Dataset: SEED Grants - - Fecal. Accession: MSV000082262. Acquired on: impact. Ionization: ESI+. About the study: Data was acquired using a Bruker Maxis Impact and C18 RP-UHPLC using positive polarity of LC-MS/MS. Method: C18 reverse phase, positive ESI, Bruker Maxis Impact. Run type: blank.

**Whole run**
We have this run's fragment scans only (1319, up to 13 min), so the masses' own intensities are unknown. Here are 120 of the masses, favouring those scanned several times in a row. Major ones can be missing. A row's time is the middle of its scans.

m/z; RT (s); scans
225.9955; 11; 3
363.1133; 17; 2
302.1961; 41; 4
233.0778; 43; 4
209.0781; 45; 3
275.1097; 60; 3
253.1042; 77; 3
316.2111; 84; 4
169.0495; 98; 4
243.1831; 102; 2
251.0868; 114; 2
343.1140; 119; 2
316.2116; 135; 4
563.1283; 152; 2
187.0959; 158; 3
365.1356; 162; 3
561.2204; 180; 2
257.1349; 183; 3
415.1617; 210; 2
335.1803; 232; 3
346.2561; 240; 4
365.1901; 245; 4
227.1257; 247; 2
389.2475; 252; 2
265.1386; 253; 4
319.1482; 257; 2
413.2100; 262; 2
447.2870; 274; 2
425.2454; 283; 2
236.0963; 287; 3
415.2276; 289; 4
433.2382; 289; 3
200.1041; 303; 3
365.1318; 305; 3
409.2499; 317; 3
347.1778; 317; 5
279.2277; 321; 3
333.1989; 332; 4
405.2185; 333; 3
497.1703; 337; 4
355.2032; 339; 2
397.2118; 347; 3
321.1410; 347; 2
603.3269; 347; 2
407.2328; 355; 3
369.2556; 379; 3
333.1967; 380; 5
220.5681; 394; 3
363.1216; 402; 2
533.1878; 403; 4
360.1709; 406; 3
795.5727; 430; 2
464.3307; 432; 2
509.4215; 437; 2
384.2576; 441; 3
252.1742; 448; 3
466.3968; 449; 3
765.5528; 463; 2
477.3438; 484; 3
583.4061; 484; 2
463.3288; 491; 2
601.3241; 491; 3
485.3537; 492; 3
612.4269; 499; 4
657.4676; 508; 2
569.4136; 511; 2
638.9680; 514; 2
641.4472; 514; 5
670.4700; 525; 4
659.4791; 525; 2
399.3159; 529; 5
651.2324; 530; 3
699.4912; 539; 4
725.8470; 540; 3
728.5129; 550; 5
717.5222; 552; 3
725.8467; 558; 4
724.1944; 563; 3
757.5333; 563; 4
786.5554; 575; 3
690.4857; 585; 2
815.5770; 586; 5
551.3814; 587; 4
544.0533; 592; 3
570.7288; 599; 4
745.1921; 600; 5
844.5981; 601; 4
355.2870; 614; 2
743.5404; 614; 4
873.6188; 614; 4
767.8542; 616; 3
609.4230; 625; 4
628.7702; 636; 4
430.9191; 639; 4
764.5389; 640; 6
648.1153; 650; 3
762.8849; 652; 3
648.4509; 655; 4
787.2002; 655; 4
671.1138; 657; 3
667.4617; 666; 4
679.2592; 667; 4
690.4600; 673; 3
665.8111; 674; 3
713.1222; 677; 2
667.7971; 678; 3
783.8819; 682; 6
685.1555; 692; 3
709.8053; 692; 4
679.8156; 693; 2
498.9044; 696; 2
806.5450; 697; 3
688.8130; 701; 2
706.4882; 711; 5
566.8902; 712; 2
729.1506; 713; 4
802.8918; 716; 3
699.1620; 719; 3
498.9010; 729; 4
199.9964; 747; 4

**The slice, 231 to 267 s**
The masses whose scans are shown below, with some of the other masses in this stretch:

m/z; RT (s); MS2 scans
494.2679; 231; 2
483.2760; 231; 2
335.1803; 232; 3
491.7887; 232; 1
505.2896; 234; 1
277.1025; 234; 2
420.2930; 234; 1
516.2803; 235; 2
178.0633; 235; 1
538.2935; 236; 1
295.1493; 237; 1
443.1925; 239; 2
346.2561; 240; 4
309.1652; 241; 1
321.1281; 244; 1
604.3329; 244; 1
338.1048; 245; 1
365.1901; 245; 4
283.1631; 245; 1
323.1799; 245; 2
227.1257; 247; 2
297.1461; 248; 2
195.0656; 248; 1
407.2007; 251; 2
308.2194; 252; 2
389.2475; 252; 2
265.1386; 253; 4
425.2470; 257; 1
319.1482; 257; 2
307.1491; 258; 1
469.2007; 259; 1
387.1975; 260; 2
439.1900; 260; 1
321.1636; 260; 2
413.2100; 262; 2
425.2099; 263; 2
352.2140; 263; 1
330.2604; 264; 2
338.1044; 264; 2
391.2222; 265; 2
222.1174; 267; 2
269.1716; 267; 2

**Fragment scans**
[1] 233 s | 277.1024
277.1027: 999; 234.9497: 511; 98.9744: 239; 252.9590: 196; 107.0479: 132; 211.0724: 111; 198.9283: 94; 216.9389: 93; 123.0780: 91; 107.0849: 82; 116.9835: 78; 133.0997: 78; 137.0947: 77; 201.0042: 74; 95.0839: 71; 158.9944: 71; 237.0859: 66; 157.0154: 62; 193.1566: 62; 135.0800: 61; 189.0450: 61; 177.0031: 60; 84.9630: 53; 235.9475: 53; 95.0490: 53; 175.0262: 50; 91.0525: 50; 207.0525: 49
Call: Likely inorganic or metal-containing ion. A better scan would help confirm this.

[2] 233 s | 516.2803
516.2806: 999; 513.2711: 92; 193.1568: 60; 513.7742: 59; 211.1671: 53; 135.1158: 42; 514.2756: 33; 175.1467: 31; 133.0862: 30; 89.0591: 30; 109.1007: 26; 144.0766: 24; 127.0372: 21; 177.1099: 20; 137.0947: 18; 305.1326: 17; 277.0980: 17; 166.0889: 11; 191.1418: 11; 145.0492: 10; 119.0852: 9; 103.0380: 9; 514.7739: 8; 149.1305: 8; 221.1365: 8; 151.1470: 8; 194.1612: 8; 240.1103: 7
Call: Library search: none. Formula: undetermined. Small ions: 103.0380 C4H7O3+, 89.0591 C4H9O2+. Possible markers: 89.0591 (polyethylene glycol unit).

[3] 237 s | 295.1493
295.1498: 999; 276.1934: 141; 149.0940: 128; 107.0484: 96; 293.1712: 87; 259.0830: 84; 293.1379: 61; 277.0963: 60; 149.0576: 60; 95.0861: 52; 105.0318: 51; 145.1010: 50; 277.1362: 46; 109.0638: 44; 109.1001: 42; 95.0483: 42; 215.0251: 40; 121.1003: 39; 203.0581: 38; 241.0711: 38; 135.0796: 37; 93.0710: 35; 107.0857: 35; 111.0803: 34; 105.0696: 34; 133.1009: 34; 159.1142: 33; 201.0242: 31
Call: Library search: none. Formula: undetermined. Small ions: 93.0710 C7H9+.

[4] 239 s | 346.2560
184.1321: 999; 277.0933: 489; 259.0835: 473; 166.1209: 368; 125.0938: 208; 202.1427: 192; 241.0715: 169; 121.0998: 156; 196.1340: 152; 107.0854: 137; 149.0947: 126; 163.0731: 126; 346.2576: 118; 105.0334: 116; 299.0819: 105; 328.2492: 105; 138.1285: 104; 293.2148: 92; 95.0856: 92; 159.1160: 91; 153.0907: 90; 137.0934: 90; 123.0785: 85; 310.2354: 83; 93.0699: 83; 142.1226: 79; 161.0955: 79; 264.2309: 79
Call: The ion is C18H36NO5+. A better scan would help confirm this.

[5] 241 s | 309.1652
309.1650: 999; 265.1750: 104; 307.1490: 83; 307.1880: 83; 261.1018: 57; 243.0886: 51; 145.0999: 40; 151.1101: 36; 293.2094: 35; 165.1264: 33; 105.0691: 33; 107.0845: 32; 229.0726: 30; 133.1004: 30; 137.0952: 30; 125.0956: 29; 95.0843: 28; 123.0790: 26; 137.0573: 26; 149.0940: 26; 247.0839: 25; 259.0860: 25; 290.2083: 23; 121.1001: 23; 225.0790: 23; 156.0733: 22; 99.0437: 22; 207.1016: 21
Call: Best ion formula, uncertain: C15H26NaO5+. This spectrum alone may not be enough to confirm it.
Peak assignments: 137.0573 = C6H10NaO2+; 149.0940 = C8H14NaO+; 265.1750 = C14H26NaO3+; 309.1650 = C15H26NaO5+ precursor

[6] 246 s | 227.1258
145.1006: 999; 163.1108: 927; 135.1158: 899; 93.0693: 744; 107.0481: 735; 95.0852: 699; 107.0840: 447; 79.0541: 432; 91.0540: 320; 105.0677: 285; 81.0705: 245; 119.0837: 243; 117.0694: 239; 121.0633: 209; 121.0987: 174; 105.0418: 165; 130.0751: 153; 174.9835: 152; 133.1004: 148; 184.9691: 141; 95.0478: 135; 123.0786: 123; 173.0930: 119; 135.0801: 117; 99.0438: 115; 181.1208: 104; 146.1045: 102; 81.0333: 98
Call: Ion C12H19O4+, likely [M+H]+ of C12H18O4; structure open.
Peak assignments: 79.0541 = C6H7+; 81.0333 = C5H5O+; 81.0705 = C6H9+; 91.0540 = C7H7+; 93.0693 = C7H9+; 95.0478 = C6H7O+; 95.0852 = C7H11+; 99.0438 = C5H7O2+; 107.0481 = C7H7O+; 107.0840 = C8H11+; 117.0694 = C9H9+; 121.0633 = C8H9O+; 133.1004 = C10H13+; 135.0801 = C9H11O+; 135.1158 = C10H15+; 145.1006 = C11H13+; 163.1108 = C11H15O+; 181.1208 = C11H17O2+

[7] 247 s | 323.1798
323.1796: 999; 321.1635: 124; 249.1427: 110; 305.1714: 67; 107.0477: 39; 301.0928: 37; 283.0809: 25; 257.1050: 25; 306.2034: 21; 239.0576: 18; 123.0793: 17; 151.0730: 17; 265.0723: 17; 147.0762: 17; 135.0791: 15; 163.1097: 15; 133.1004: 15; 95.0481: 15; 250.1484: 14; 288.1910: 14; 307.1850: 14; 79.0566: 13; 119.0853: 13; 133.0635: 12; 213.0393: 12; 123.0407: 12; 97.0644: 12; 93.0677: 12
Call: Best ion formula, uncertain: C16H28NaO5+. A better scan would help confirm this.

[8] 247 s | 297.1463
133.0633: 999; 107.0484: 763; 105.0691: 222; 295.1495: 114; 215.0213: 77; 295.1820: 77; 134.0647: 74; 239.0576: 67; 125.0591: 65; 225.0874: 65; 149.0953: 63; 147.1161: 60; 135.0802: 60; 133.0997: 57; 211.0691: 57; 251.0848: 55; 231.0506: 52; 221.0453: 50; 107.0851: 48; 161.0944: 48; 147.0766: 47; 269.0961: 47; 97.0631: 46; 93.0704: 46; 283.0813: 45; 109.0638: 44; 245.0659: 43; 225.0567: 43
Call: Best ion formula, uncertain: C19H21O3+. A better scan would help confirm this.
Peak assignments: 93.0704 = C7H9+; 97.0631 = C6H9O+; 105.0691 = C8H9+; 107.0484 = C7H7O+; 107.0851 = C8H11+; 109.0638 = C7H9O+; 125.0591 = C7H9O2+; 133.0633 = C9H9O+; 133.0997 = C10H13+; 135.0802 = C9H11O+; 147.1161 = C11H15+; 149.0953 = C10H13O+; 225.0567 = C14H9O3+

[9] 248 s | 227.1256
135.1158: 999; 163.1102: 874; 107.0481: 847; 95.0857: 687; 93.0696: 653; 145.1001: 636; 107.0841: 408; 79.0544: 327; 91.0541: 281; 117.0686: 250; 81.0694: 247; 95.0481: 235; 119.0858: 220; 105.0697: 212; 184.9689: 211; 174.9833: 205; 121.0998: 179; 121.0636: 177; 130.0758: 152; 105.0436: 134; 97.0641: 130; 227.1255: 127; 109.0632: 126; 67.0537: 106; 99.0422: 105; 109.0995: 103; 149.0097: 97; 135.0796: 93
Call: Ion C12H19O4+, likely [M+H]+ of C12H18O4; structure open.
Peak assignments: 67.0537 = C5H7+; 79.0544 = C6H7+; 81.0694 = C6H9+; 91.0541 = C7H7+; 93.0696 = C7H9+; 95.0481 = C6H7O+; 95.0857 = C7H11+; 97.0641 = C6H9O+; 105.0697 = C8H9+; 107.0481 = C7H7O+; 107.0841 = C8H11+; 109.0632 = C7H9O+; 117.0686 = C9H9+; 119.0858 = C9H11+; 121.0636 = C8H9O+; 121.0998 = C9H13+; 135.0796 = C9H11O+; 135.1158 = C10H15+; 145.1001 = C11H13+; 163.1102 = C11H15O+

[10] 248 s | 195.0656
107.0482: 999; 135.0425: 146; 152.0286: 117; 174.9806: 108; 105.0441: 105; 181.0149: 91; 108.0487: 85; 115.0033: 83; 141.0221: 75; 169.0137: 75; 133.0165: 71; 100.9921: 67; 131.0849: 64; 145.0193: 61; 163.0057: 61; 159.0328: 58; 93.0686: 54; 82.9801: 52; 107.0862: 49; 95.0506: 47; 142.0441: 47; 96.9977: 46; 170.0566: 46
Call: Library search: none. Candidate ion formulas, none certain: C10H11O4+ 0.52. If right, neutral C10H10O4, [M+H]+. If C10H11O4+: assigned product ions: 135.0425 C8H7O2+, 115.0033 C4H3O4+, 107.0862 C8H11+, 107.0482 C7H7O+, 95.0506 C6H7O+, 93.0686 C7H9+.

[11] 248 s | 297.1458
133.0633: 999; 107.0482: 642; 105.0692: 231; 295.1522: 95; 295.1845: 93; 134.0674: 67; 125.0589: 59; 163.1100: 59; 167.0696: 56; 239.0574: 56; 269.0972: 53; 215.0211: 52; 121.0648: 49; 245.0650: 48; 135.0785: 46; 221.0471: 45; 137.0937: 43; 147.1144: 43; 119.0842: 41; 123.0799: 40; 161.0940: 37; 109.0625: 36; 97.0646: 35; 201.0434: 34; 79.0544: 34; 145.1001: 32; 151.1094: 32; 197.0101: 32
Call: Best ion formula, uncertain: C19H21O3+. A better scan would help confirm this.
Peak assignments: 105.0692 = C8H9+; 107.0482 = C7H7O+; 119.0842 = C9H11+; 121.0648 = C8H9O+; 123.0799 = C8H11O+; 125.0589 = C7H9O2+; 133.0633 = C9H9O+; 167.0696 = C9H11O3+

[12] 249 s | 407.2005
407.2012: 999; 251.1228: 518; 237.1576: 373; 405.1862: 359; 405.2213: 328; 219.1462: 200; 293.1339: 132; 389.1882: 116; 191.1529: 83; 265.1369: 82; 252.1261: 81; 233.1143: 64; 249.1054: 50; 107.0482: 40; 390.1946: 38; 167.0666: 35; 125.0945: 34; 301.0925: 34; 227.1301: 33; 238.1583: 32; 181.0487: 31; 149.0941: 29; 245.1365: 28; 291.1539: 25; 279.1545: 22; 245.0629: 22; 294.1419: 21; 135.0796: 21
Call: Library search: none. Candidate ion formulas, none certain: C21H28FN2O5+ 0.29. Mass differences fit H2O to 389.1882.

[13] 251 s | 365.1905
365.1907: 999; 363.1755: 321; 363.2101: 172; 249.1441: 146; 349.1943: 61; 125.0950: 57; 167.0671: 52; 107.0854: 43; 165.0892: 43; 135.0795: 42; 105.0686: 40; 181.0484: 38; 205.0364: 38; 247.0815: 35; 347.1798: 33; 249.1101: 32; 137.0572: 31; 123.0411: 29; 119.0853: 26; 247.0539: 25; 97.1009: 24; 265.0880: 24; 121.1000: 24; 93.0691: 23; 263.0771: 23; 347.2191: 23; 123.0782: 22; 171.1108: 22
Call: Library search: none. Formula: undetermined. Mass differences fit H2O to 347.1798. Small ions: 97.1009 C7H13+.

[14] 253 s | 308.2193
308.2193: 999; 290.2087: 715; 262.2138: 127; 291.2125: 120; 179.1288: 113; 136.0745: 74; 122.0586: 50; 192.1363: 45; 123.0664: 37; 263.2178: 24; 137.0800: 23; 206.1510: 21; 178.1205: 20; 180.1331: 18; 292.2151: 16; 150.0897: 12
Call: Ion C18H30NO3+, likely [M+H]+ of C18H29NO3; structure open. A better scan would help confirm this.
Peak assignments: 122.0586 = C7H8NO+; 136.0745 = C8H10NO+; 290.2087 = C18H28NO2+; 308.2193 = C18H30NO3+ precursor

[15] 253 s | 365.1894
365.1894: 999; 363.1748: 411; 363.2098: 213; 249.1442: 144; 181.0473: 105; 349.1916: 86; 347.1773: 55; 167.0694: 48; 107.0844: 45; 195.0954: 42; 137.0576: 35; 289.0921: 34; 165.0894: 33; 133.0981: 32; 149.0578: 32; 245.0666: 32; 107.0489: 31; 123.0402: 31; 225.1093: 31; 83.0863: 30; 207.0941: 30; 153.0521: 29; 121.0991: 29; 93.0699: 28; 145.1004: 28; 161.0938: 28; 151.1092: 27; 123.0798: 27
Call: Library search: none. Formula: undetermined. Mass differences fit H2O to 347.1773. Small ions: 83.0863 C6H11+.

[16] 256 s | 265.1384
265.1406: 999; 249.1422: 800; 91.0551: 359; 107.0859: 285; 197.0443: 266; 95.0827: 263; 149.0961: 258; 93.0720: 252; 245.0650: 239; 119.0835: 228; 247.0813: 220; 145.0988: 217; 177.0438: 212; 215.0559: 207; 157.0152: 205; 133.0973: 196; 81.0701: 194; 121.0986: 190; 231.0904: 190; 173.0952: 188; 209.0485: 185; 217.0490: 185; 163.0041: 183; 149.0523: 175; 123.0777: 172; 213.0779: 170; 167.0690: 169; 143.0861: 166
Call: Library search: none. Formula: undetermined. Mass differences fit C5H8O4 to 133.0973. Small ions: 93.0720 C7H9+.

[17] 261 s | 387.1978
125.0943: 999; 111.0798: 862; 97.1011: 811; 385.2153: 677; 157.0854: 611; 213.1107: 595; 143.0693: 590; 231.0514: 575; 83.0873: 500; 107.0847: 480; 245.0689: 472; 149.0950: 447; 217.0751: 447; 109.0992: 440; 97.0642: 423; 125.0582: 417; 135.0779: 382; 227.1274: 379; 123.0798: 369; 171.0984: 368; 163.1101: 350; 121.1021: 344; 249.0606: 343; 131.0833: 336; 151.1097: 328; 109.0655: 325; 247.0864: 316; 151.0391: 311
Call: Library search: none. Formula: undetermined. Small ions: 121.1021 C9H13+, 97.1011 C7H13+, 83.0873 C6H11+.

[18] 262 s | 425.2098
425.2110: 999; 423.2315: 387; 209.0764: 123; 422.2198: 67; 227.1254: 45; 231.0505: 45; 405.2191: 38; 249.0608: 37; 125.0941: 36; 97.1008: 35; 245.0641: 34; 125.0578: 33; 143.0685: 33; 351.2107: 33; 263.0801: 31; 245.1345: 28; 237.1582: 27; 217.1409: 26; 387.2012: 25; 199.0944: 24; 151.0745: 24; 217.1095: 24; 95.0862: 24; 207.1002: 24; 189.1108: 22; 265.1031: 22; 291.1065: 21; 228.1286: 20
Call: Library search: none. Formula: undetermined. Small ions: 97.1008 C7H13+, 95.0862 C7H11+.

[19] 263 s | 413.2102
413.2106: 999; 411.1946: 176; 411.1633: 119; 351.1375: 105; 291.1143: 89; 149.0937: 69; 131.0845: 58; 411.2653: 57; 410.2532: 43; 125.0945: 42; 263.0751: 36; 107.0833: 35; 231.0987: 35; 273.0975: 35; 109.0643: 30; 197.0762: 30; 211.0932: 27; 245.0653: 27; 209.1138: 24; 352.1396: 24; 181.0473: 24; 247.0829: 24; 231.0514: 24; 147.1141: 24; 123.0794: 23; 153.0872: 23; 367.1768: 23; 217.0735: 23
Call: Best ion formula, uncertain: C19H34NaO8+. This ion alone may not settle the call.

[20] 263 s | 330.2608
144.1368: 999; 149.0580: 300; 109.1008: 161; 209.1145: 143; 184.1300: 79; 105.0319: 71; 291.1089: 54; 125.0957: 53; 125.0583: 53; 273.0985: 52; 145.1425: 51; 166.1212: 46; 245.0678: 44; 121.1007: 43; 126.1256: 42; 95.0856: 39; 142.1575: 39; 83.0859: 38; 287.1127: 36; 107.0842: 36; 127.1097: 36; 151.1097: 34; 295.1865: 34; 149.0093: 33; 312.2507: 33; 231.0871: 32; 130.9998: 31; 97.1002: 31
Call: Best ion formula, uncertain: C18H36NO4+.
Peak assignments: 105.0319 = C7H5O+; 109.1008 = C8H13+; 121.1007 = C9H13+; 125.0583 = C7H9O2+; 125.0957 = C8H13O+; 144.1368 = C8H18NO+; 166.1212 = C10H16NO+

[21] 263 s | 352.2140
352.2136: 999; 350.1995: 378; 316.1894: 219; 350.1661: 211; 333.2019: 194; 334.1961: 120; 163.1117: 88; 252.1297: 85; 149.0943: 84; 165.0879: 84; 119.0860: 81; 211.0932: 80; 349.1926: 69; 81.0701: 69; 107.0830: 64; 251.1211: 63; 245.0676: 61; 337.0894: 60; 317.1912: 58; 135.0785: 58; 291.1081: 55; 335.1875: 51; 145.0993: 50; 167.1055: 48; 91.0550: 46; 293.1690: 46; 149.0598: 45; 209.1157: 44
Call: Best ion formula, uncertain: C19H30NO5+.

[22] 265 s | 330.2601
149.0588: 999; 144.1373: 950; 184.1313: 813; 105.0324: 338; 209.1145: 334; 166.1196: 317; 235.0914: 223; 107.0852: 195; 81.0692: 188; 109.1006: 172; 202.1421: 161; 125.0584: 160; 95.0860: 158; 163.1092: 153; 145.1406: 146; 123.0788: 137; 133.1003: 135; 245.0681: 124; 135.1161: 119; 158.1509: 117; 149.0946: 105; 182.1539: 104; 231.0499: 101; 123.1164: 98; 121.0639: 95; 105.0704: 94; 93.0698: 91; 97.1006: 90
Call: Ion C18H36NO4+, likely [M+H]+ of C18H35NO4; structure open.
Peak assignments: 81.0692 = C6H9+; 93.0698 = C7H9+; 95.0860 = C7H11+; 97.1006 = C7H13+; 105.0324 = C7H5O+; 105.0704 = C8H9+; 107.0852 = C8H11+; 109.1006 = C8H13+; 121.0639 = C8H9O+; 123.0788 = C8H11O+; 123.1164 = C9H15+; 125.0584 = C7H9O2+; 133.1003 = C10H13+; 135.1161 = C10H15+; 144.1373 = C8H18NO+; 149.0588 = C9H9O2+; 149.0946 = C10H13O+; 182.1539 = C11H20NO+; 202.1421 = C10H20NO3+

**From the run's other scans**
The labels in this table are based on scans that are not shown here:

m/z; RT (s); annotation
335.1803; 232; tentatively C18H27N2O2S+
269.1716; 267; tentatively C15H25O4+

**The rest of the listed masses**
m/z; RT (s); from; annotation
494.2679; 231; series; likely a PEG-type polymer or detergent, one of a series 44.026 Da apart in neutral mass
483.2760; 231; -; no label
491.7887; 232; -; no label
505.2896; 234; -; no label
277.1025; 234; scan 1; probably an inorganic or metal-containing ion
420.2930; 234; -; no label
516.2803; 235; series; likely a PEG-type polymer or detergent, one of a series 44.026 Da apart in neutral mass
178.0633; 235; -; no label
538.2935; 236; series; likely a PEG-type polymer or detergent, one of a series 44.026 Da apart in neutral mass
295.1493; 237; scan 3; no label
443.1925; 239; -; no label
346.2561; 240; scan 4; probably C18H36NO5+
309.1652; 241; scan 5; tentatively C15H26NaO5+
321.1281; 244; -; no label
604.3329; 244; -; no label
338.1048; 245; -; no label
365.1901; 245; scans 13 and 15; no label
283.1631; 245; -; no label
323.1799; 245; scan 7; tentatively C16H28NaO5+
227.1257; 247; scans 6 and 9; probably C12H18O4 [M+H]+
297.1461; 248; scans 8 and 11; tentatively C19H21O3+
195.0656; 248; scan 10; no label
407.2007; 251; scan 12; no label
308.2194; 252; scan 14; probably C18H29NO3 [M+H]+
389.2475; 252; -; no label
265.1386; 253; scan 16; no label
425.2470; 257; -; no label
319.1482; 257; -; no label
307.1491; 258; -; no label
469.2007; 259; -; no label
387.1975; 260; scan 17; no label
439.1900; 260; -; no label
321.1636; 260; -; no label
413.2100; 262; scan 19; tentatively C19H34NaO8+
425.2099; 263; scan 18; no label
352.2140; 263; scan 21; tentatively C19H30NO5+
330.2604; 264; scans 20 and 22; probably C18H35NO4 [M+H]+
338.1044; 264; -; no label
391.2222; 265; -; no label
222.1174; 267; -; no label